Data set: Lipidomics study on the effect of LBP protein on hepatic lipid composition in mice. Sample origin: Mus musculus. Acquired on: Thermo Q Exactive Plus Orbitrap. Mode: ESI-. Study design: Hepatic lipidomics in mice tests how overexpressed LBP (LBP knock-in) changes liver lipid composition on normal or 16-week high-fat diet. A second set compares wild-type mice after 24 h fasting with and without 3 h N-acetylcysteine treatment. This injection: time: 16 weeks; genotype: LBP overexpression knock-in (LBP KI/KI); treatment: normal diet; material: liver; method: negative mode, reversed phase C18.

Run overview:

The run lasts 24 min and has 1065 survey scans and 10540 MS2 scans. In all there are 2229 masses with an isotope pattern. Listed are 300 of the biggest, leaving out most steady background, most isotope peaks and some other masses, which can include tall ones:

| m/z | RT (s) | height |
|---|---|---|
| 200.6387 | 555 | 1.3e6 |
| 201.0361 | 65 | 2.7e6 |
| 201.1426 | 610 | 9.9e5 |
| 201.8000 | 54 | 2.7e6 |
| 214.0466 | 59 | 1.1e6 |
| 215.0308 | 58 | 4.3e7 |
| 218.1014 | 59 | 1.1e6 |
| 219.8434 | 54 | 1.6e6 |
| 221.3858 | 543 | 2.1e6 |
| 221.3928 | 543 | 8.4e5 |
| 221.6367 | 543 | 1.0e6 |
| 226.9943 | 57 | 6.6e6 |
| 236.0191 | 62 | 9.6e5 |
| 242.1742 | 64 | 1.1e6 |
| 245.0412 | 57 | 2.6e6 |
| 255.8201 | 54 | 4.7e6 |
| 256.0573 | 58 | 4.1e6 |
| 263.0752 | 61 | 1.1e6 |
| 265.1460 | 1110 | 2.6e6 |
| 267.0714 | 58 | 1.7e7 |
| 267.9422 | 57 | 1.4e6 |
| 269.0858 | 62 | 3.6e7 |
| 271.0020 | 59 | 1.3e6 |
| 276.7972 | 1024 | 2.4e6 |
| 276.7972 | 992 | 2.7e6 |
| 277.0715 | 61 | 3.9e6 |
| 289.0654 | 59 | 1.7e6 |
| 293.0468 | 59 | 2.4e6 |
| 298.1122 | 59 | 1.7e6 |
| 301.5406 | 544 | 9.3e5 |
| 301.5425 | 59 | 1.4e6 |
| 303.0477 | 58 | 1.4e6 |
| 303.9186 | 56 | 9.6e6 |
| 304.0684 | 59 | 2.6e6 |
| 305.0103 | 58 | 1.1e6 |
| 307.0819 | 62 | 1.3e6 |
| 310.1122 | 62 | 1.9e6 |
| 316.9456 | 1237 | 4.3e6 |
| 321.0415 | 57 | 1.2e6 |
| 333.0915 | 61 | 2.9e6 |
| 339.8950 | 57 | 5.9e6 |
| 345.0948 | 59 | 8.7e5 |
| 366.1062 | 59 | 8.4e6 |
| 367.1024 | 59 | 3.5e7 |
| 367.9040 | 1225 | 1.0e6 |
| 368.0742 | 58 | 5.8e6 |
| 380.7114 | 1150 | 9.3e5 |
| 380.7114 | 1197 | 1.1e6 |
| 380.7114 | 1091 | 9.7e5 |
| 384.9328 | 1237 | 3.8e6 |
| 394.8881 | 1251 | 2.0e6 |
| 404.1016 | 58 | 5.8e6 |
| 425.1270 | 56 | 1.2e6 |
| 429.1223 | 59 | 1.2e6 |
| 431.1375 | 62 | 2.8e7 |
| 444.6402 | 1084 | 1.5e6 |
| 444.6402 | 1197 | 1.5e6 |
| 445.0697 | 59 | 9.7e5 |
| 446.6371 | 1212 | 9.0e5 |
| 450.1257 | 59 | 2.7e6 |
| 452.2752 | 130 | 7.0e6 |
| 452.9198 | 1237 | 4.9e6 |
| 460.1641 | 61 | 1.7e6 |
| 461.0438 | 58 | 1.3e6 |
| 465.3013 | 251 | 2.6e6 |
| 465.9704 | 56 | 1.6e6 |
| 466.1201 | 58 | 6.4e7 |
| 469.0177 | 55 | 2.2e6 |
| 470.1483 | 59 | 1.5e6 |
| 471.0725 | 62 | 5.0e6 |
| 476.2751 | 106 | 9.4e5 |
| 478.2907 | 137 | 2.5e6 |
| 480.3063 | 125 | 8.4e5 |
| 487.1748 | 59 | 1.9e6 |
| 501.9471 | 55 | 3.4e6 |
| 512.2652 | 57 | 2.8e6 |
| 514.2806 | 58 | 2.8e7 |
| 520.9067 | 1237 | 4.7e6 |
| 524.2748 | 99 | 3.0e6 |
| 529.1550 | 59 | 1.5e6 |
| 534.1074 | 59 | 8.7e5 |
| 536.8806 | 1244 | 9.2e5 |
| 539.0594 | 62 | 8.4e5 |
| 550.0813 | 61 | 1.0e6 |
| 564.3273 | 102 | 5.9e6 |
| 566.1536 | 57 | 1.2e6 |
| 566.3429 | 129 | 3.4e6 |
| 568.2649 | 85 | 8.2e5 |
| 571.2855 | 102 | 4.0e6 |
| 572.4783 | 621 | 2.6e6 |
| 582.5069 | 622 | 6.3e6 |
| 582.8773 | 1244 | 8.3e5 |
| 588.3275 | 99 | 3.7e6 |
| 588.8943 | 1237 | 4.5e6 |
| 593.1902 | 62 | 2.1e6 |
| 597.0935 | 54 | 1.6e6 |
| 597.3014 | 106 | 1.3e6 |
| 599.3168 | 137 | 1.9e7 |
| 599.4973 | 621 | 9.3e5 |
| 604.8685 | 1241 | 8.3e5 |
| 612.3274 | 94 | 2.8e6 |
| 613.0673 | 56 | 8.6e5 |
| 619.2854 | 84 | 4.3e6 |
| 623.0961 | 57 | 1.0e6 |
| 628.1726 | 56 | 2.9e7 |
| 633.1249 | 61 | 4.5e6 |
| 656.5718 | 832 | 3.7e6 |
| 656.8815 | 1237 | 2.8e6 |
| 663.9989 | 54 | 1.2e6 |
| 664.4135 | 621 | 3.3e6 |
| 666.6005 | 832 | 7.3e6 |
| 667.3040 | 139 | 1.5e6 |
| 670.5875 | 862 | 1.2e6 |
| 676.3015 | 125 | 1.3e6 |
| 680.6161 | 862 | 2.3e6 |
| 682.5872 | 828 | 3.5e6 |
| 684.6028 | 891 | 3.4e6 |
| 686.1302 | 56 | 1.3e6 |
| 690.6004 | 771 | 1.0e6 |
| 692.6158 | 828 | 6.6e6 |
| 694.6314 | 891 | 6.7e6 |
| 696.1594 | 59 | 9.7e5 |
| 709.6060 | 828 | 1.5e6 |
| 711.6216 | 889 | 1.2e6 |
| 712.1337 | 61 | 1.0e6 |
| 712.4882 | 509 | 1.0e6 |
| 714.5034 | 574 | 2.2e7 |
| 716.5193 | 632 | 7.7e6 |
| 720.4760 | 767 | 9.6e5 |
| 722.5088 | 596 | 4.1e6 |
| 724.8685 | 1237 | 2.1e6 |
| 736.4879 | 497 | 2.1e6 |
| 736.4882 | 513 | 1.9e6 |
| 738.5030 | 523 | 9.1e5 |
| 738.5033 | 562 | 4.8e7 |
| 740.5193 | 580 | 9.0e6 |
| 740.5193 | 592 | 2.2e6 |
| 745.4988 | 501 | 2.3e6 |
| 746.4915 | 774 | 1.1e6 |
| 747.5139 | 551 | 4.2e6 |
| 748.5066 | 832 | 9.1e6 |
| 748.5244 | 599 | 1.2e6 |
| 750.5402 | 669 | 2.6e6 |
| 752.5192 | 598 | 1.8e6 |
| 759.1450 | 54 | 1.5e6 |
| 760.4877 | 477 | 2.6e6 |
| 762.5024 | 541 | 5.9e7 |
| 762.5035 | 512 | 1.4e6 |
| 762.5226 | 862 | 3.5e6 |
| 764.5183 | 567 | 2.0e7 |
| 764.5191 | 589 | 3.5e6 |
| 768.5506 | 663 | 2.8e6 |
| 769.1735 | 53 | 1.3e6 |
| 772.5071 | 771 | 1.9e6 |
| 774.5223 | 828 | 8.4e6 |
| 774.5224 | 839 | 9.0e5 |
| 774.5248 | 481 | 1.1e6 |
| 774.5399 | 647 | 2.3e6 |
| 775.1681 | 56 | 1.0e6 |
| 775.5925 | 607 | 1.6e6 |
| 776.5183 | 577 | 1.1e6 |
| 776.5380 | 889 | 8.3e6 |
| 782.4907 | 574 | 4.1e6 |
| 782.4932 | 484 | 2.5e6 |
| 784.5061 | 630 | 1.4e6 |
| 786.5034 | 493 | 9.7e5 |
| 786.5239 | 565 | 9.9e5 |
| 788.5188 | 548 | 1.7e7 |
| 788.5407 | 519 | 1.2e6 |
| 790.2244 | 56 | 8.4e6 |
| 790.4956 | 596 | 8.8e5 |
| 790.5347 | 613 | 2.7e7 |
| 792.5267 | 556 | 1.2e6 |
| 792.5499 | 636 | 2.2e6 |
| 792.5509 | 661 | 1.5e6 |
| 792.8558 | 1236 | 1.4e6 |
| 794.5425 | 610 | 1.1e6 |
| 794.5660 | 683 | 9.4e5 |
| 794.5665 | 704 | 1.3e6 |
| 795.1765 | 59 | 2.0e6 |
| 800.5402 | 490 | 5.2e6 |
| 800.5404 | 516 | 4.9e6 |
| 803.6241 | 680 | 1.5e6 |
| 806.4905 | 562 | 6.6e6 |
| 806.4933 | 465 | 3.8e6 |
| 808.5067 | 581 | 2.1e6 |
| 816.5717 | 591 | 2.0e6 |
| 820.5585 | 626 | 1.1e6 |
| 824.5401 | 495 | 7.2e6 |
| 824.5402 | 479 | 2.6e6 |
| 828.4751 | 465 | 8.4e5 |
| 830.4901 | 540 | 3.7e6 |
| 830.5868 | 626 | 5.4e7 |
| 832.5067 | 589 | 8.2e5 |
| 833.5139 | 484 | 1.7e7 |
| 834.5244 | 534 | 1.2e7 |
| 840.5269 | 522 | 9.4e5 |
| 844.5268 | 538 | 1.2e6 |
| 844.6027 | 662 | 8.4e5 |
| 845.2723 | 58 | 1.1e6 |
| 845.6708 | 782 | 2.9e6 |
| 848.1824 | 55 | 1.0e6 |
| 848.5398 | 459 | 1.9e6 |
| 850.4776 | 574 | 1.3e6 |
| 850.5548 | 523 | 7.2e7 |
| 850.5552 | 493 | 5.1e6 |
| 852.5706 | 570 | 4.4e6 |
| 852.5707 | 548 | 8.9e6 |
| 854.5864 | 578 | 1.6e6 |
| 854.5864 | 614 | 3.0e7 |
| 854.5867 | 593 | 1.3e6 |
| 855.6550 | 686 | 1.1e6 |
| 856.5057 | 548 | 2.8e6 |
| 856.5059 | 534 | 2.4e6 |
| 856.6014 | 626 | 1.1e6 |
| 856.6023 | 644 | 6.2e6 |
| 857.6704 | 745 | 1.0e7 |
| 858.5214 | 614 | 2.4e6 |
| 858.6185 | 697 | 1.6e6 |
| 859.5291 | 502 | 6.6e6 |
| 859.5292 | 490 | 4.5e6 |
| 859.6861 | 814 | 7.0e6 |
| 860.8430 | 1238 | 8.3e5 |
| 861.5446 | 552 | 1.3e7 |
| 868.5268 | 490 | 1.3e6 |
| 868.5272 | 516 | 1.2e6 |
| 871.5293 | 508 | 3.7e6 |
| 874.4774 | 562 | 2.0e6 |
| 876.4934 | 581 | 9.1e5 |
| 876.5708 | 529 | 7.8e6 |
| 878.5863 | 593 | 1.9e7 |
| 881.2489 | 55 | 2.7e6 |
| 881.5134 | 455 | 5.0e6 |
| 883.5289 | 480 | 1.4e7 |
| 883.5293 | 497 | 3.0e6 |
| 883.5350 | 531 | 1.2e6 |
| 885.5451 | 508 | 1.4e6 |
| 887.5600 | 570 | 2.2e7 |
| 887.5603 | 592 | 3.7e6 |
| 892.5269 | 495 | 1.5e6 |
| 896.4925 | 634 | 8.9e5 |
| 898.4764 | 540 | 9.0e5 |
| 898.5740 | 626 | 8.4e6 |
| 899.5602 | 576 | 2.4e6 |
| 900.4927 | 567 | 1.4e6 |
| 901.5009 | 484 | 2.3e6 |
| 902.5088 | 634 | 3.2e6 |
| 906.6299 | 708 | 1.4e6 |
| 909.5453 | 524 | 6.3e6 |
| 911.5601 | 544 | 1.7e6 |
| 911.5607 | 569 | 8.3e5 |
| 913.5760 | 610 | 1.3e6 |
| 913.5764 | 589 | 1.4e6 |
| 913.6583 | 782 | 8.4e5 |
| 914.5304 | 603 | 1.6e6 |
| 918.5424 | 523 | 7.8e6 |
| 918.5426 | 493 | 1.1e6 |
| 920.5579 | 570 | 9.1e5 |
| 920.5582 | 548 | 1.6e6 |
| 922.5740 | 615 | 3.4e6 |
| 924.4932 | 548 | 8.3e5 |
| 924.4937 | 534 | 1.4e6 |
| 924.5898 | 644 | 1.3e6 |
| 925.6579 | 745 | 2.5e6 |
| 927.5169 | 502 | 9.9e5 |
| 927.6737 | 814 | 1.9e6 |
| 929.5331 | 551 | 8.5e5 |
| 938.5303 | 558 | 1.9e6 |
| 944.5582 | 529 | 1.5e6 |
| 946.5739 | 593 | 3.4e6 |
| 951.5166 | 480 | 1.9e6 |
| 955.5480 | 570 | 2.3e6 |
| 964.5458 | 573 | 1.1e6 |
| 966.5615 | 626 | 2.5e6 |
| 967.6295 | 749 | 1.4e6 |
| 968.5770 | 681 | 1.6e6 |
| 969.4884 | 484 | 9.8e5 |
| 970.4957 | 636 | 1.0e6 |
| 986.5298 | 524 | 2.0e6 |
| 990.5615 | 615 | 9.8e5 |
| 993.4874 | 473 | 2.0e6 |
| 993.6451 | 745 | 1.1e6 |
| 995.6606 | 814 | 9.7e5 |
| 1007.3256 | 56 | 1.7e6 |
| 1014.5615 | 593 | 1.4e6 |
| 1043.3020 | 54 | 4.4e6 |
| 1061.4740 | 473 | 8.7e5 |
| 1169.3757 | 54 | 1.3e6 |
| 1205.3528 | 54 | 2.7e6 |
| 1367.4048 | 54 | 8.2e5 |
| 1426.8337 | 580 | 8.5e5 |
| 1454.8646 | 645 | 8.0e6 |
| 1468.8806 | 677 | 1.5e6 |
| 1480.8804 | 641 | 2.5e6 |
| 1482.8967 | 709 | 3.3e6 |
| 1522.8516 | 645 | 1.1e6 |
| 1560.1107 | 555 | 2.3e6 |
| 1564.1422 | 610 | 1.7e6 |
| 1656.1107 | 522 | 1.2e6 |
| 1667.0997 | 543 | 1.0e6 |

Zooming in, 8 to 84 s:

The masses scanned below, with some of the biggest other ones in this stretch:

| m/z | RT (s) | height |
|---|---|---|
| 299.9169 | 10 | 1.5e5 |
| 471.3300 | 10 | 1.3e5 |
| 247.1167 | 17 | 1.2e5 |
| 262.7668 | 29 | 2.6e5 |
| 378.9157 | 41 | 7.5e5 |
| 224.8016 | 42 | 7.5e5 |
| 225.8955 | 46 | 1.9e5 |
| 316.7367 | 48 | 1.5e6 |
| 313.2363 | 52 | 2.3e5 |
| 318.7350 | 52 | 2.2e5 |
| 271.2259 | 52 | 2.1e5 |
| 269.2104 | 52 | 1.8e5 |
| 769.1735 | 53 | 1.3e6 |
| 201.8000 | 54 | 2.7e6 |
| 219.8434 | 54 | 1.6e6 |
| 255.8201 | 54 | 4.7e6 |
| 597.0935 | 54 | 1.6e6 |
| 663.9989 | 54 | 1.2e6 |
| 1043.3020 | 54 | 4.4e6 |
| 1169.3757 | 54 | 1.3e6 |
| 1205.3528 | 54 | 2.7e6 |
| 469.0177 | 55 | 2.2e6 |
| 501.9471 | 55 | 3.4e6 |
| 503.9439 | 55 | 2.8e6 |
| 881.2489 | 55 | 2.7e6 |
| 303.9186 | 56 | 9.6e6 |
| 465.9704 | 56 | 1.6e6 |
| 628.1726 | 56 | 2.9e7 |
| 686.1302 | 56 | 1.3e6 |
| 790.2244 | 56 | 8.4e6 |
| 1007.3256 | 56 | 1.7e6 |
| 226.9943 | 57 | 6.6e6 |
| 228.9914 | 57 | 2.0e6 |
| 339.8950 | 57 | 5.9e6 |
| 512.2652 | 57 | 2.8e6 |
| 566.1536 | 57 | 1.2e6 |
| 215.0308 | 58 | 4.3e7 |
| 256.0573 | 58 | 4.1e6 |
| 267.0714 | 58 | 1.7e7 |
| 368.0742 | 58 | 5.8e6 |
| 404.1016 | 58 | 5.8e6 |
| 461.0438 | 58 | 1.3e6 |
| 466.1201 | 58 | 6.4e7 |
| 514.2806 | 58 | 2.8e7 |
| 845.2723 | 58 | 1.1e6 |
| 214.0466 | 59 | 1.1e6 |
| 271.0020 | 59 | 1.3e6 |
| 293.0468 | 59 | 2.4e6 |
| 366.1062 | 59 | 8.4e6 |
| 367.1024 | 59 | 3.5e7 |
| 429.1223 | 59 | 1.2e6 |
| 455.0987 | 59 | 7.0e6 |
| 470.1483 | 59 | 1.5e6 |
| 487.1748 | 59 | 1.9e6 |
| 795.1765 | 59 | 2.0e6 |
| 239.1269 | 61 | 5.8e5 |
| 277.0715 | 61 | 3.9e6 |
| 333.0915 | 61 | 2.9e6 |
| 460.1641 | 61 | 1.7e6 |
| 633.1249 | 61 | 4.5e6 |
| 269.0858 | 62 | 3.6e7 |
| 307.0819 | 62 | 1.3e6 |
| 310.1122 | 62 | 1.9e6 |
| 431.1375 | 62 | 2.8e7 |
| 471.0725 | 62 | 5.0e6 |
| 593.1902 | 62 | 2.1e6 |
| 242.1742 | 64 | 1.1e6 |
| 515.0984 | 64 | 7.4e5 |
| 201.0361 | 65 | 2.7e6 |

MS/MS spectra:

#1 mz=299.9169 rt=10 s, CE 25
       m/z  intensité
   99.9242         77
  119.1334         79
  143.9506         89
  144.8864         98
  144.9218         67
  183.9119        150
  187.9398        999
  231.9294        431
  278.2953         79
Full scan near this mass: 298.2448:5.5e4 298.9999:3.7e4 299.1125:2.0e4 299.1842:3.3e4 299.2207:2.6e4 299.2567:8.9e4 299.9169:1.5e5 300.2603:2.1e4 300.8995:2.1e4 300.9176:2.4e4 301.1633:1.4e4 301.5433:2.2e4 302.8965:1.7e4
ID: Likely inorganic or metal-containing ion.

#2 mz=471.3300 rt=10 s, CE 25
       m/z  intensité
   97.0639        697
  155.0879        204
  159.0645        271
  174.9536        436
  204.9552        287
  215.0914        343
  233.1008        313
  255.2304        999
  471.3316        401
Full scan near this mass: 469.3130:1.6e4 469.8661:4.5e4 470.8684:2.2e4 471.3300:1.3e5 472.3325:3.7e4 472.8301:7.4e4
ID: The ion is C26H47O7-. Likely class: Glycerolipids.
Peaks:
- 159.0645 C7H11O4-
- 215.0914 C10H15O5-
- 233.1008 C10H17O6-
- 255.2304 C16H31O2-
- 471.3316 precursor

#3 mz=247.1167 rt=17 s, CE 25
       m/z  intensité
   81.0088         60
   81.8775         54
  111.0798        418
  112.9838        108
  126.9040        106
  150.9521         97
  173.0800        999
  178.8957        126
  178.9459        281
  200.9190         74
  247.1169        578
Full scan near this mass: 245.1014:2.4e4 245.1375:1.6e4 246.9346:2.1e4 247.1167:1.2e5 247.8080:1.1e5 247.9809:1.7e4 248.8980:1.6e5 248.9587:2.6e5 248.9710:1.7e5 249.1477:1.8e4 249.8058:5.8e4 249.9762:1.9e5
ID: Ion formula probably C11H19O6-. This ion alone may not settle the call.
Peaks:
- 111.0798 C7H11O-
- 173.0800 C8H13O4-
- 247.1169 precursor

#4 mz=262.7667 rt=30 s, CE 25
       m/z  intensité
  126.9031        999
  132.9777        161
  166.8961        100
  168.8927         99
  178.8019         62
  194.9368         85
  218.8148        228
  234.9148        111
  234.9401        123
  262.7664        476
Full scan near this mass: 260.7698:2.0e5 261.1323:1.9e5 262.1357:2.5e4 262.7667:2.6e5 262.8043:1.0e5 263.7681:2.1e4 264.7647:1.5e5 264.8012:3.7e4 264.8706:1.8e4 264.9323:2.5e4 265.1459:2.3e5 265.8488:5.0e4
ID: Likely inorganic or metal-containing ion.

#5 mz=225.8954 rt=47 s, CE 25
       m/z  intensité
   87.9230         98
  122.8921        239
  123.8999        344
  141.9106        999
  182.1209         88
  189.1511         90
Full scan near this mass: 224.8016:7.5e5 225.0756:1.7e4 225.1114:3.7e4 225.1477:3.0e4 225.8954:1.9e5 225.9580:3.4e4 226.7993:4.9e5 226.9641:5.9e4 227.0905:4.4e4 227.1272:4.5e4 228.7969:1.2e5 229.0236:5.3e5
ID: Likely inorganic or metal-containing ion.

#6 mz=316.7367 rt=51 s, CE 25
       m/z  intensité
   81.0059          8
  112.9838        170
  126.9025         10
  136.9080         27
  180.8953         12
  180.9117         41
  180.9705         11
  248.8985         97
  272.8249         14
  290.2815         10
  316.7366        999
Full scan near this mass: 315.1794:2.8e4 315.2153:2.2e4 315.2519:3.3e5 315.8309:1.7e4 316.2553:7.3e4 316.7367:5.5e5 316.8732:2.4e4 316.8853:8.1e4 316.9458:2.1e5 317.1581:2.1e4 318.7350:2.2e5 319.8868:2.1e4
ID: Likely inorganic or metal-containing ion.

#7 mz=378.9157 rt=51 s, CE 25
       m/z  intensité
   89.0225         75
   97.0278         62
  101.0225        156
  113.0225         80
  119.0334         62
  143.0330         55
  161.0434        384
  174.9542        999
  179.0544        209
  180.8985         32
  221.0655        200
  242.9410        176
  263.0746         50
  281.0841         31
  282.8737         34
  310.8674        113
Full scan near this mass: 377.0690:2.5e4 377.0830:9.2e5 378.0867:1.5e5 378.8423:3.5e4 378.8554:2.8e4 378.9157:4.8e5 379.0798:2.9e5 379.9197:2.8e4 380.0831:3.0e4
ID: Likely inorganic or metal-containing ion. This scan alone may not settle the call.

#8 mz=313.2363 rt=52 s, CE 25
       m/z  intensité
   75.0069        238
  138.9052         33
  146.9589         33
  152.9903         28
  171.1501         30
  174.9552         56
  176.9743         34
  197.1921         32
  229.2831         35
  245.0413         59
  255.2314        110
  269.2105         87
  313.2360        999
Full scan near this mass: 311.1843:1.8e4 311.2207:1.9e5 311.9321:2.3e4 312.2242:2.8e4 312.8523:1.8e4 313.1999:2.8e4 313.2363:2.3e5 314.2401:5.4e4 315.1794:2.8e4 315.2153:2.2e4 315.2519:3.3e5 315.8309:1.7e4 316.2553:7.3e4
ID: Ion formula probably C18H33O4-. This scan alone may not settle the call.

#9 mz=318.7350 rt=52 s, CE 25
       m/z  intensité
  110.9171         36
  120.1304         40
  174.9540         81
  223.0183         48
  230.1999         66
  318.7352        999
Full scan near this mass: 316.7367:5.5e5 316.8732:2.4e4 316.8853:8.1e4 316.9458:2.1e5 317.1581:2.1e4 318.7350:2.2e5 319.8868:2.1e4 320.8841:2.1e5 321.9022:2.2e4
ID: Likely inorganic or metal-containing ion. This scan alone may not settle the call.

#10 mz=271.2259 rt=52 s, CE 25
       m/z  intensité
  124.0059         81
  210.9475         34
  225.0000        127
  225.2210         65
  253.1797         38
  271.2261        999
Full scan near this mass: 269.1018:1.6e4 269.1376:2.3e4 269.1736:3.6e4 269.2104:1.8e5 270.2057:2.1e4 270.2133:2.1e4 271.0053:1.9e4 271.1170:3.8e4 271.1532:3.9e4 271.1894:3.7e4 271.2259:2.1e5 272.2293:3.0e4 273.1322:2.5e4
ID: Ion formula probably C16H31O3-.

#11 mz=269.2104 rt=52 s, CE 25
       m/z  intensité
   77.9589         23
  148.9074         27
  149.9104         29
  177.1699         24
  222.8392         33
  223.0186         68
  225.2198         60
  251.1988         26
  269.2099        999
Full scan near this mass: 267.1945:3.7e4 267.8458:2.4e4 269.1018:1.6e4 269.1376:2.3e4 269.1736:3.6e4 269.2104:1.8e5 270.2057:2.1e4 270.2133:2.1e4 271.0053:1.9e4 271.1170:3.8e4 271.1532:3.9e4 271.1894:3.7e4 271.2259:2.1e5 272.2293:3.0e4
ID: Ion formula probably C16H29O3-.

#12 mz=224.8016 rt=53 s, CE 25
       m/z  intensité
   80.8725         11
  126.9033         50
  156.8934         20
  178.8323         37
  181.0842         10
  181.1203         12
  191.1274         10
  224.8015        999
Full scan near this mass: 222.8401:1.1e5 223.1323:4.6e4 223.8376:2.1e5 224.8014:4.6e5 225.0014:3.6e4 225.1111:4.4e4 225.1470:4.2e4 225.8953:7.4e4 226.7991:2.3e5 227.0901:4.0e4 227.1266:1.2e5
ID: Likely inorganic or metal-containing ion.

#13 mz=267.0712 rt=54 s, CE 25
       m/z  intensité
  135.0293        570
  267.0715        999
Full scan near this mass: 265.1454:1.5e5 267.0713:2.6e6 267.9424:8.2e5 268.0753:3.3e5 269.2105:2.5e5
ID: The ion is C10H11N4O5-. This scan alone may not settle the call.

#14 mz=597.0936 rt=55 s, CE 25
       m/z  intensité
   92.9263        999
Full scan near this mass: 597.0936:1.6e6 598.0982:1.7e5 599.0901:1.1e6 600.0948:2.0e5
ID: Likely inorganic or metal-containing ion.

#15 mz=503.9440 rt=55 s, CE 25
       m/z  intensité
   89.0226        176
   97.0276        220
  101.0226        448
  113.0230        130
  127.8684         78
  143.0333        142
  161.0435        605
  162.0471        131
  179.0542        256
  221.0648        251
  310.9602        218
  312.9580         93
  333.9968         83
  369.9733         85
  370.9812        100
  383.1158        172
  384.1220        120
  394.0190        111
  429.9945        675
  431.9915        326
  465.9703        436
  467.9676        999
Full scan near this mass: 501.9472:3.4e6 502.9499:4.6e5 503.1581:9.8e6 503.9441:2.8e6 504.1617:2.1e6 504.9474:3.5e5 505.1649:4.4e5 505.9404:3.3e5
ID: Losses from the precursor: HCl to 467.9676. No confident formula. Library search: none.

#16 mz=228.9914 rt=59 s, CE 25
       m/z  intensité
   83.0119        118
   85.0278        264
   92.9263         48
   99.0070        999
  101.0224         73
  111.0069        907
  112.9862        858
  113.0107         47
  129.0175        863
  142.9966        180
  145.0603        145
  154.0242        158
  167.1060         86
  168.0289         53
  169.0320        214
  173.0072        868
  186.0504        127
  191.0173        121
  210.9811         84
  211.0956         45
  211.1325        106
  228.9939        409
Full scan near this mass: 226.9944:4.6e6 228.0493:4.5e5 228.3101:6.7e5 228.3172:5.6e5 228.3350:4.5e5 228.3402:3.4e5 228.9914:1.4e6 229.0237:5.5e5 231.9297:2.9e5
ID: Reads as magnesium adduct ion (MgC9H5N2O2S-).

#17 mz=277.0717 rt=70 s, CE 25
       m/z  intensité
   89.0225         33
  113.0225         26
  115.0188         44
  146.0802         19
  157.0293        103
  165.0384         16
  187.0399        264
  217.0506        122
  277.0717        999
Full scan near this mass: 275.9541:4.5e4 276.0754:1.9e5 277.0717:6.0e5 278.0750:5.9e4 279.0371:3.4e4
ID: Losses from the precursor: C2H4O2 to 217.0506, C6H10O5 to 115.0188. No confident formula. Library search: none.

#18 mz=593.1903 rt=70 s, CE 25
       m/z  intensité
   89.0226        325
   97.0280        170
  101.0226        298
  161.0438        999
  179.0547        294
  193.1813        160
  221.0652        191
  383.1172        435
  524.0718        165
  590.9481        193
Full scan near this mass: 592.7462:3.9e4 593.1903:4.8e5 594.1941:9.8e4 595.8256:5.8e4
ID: Ion formula probably C21H37O19-.
Peaks:
- 97.0280 C5H5O2-
- 161.0438 C6H9O5-
- 179.0547 C6H11O6-
- 221.0652 C8H13O7-
- 383.1172 C14H23O12-

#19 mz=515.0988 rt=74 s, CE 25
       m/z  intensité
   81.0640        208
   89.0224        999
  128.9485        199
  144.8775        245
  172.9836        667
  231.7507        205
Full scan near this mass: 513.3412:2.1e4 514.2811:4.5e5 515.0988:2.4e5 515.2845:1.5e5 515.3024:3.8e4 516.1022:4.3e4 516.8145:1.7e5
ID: Likely inorganic or metal-containing ion.

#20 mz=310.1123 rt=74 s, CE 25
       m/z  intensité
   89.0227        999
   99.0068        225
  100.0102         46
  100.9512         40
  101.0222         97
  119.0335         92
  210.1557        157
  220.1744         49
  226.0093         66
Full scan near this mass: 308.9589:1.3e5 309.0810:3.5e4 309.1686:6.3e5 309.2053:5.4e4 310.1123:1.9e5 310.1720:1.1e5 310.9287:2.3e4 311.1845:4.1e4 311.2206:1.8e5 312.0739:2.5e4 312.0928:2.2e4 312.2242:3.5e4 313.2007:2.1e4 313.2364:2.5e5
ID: Ion formula probably C11H20NO9-.
Peaks:
- 89.0227 C3H5O3-
- 119.0335 C4H7O4-

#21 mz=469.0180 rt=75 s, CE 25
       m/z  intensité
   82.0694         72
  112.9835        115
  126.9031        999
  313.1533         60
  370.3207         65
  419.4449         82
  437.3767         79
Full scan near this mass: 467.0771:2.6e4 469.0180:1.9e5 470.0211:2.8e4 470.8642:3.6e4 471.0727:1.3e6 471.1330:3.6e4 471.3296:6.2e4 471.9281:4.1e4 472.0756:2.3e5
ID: Likely inorganic or metal-containing ion. This scan alone may not settle the call.

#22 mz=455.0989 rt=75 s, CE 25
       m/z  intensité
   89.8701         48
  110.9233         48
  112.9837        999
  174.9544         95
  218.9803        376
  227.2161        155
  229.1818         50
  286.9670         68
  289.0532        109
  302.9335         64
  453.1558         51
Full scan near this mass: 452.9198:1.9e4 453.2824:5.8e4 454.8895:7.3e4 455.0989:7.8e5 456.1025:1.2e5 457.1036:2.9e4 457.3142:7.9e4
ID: Formula candidates: C22H20FN4O2S2-, score 0.21. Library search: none.

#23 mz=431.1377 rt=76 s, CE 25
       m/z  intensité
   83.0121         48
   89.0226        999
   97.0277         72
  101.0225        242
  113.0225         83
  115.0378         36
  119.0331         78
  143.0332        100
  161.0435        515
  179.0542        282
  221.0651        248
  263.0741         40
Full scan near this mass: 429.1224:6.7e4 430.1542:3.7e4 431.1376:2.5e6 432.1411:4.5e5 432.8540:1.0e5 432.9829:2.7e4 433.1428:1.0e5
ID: Ion formula probably C15H27O14-. Much of the strong signal is not assigned to this ion.

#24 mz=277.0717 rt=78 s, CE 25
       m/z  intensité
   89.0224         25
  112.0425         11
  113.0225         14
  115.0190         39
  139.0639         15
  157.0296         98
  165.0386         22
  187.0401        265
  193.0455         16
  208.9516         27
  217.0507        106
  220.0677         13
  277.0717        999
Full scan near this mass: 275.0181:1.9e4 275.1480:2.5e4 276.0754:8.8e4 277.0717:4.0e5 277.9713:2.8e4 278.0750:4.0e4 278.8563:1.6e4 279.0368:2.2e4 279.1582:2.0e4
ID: Losses from the precursor: C2H4O2 to 217.0507, C6H10O5 to 115.0190. No confident formula. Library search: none.

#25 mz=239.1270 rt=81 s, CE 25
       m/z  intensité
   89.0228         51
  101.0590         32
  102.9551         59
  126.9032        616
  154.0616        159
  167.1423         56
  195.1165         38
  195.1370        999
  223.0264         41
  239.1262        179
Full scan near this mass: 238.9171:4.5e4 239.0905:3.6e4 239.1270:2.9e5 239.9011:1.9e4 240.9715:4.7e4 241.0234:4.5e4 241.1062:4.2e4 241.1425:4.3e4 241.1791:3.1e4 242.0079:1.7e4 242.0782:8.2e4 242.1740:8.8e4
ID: Likely formula C13H20O4 ([M-H]-, ion C13H19O4-). This scan alone may not settle the call.
Chance of each structure for C13H20O4 [M-H]-:
- 6% CC(C)CC(=O)C1=C(O)C(CC(C)C)OC1=O
- 5% CC(C)(C)C(=O)C1(O)OC(=O)C=C1C(C)(C)C (in silico)
- 89% not listed
Peaks:
- 89.0228 C3H5O3-
- 154.0616 C8H10O3-•
- 167.1423 C11H19O-
- 195.1370 C12H19O2-
- 239.1262 precursor

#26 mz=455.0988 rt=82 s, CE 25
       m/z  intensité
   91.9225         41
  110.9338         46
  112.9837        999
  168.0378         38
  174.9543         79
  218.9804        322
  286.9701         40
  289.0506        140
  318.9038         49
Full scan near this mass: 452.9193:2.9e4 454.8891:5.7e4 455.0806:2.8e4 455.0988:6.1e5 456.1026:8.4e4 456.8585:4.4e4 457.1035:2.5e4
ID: Formula candidates: C12H27N2O12S2-, score 0.18. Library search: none.

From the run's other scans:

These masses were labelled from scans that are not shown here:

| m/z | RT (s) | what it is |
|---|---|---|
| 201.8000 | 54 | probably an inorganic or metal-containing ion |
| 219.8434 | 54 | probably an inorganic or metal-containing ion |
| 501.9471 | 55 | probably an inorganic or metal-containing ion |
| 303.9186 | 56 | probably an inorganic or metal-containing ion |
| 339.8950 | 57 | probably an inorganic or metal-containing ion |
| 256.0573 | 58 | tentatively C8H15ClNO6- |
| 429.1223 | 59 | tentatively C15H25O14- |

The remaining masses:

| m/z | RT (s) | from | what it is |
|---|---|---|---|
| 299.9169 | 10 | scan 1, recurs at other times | probably an inorganic or metal-containing ion (perhaps background, or a peak's tail) |
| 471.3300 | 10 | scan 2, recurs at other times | C26H47O7- (perhaps background, or a peak's tail) |
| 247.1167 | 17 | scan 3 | tentatively C11H19O6- |
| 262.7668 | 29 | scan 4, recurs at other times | probably an inorganic or metal-containing ion (perhaps background, or a peak's tail) |
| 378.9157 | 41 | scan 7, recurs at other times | probably an inorganic or metal-containing ion (perhaps background, or a peak's tail) |
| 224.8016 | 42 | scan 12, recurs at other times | probably an inorganic or metal-containing ion (perhaps background, or a peak's tail) |
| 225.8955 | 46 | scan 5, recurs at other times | probably an inorganic or metal-containing ion (perhaps background, or a peak's tail) |
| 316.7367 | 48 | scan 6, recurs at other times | probably an inorganic or metal-containing ion (perhaps background, or a peak's tail) |
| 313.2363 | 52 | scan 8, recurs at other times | tentatively C18H33O4- (perhaps background, or a peak's tail) |
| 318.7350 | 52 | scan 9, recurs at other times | probably an inorganic or metal-containing ion (perhaps background, or a peak's tail) |
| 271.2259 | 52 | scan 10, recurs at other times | tentatively C16H31O3- (perhaps background, or a peak's tail) |
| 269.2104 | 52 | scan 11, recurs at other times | tentatively C16H29O3- (perhaps background, or a peak's tail) |
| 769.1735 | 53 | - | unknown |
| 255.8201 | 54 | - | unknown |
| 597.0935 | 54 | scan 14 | probably an inorganic or metal-containing ion |
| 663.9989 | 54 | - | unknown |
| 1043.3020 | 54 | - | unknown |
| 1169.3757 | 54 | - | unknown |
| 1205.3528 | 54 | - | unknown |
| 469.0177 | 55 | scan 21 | probably an inorganic or metal-containing ion |
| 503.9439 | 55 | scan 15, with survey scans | probably an isotope peak of 501.9471 |
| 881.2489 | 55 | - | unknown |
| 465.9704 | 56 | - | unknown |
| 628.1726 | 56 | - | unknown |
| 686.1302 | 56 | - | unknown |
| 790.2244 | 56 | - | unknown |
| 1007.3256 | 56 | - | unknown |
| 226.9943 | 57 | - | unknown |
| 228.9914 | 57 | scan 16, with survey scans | probably an isotope peak of 226.9943 |
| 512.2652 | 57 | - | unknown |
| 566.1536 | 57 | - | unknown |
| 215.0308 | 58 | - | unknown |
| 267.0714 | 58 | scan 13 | probably C10H11N4O5- |
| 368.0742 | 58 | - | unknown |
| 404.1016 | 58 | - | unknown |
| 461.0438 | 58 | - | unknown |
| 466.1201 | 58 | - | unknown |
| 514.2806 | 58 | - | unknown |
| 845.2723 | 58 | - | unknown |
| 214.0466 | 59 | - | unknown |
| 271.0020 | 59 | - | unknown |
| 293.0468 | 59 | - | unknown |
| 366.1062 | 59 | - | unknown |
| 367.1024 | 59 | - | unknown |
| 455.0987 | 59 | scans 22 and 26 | unknown |
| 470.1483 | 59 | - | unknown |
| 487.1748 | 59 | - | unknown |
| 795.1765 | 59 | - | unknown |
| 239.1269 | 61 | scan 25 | probably C13H20O4 [M-H]- |
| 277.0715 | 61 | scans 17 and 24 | unknown |
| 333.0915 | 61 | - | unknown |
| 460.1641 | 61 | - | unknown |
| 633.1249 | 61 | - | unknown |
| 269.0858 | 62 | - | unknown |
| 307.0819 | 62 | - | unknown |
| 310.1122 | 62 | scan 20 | tentatively C11H20NO9- |
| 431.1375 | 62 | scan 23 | tentatively C15H27O14- (the spectrum may be mixed) |
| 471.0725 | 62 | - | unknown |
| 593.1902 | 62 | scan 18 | tentatively C21H37O19- |
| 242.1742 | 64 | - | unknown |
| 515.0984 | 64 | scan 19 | probably an inorganic or metal-containing ion |
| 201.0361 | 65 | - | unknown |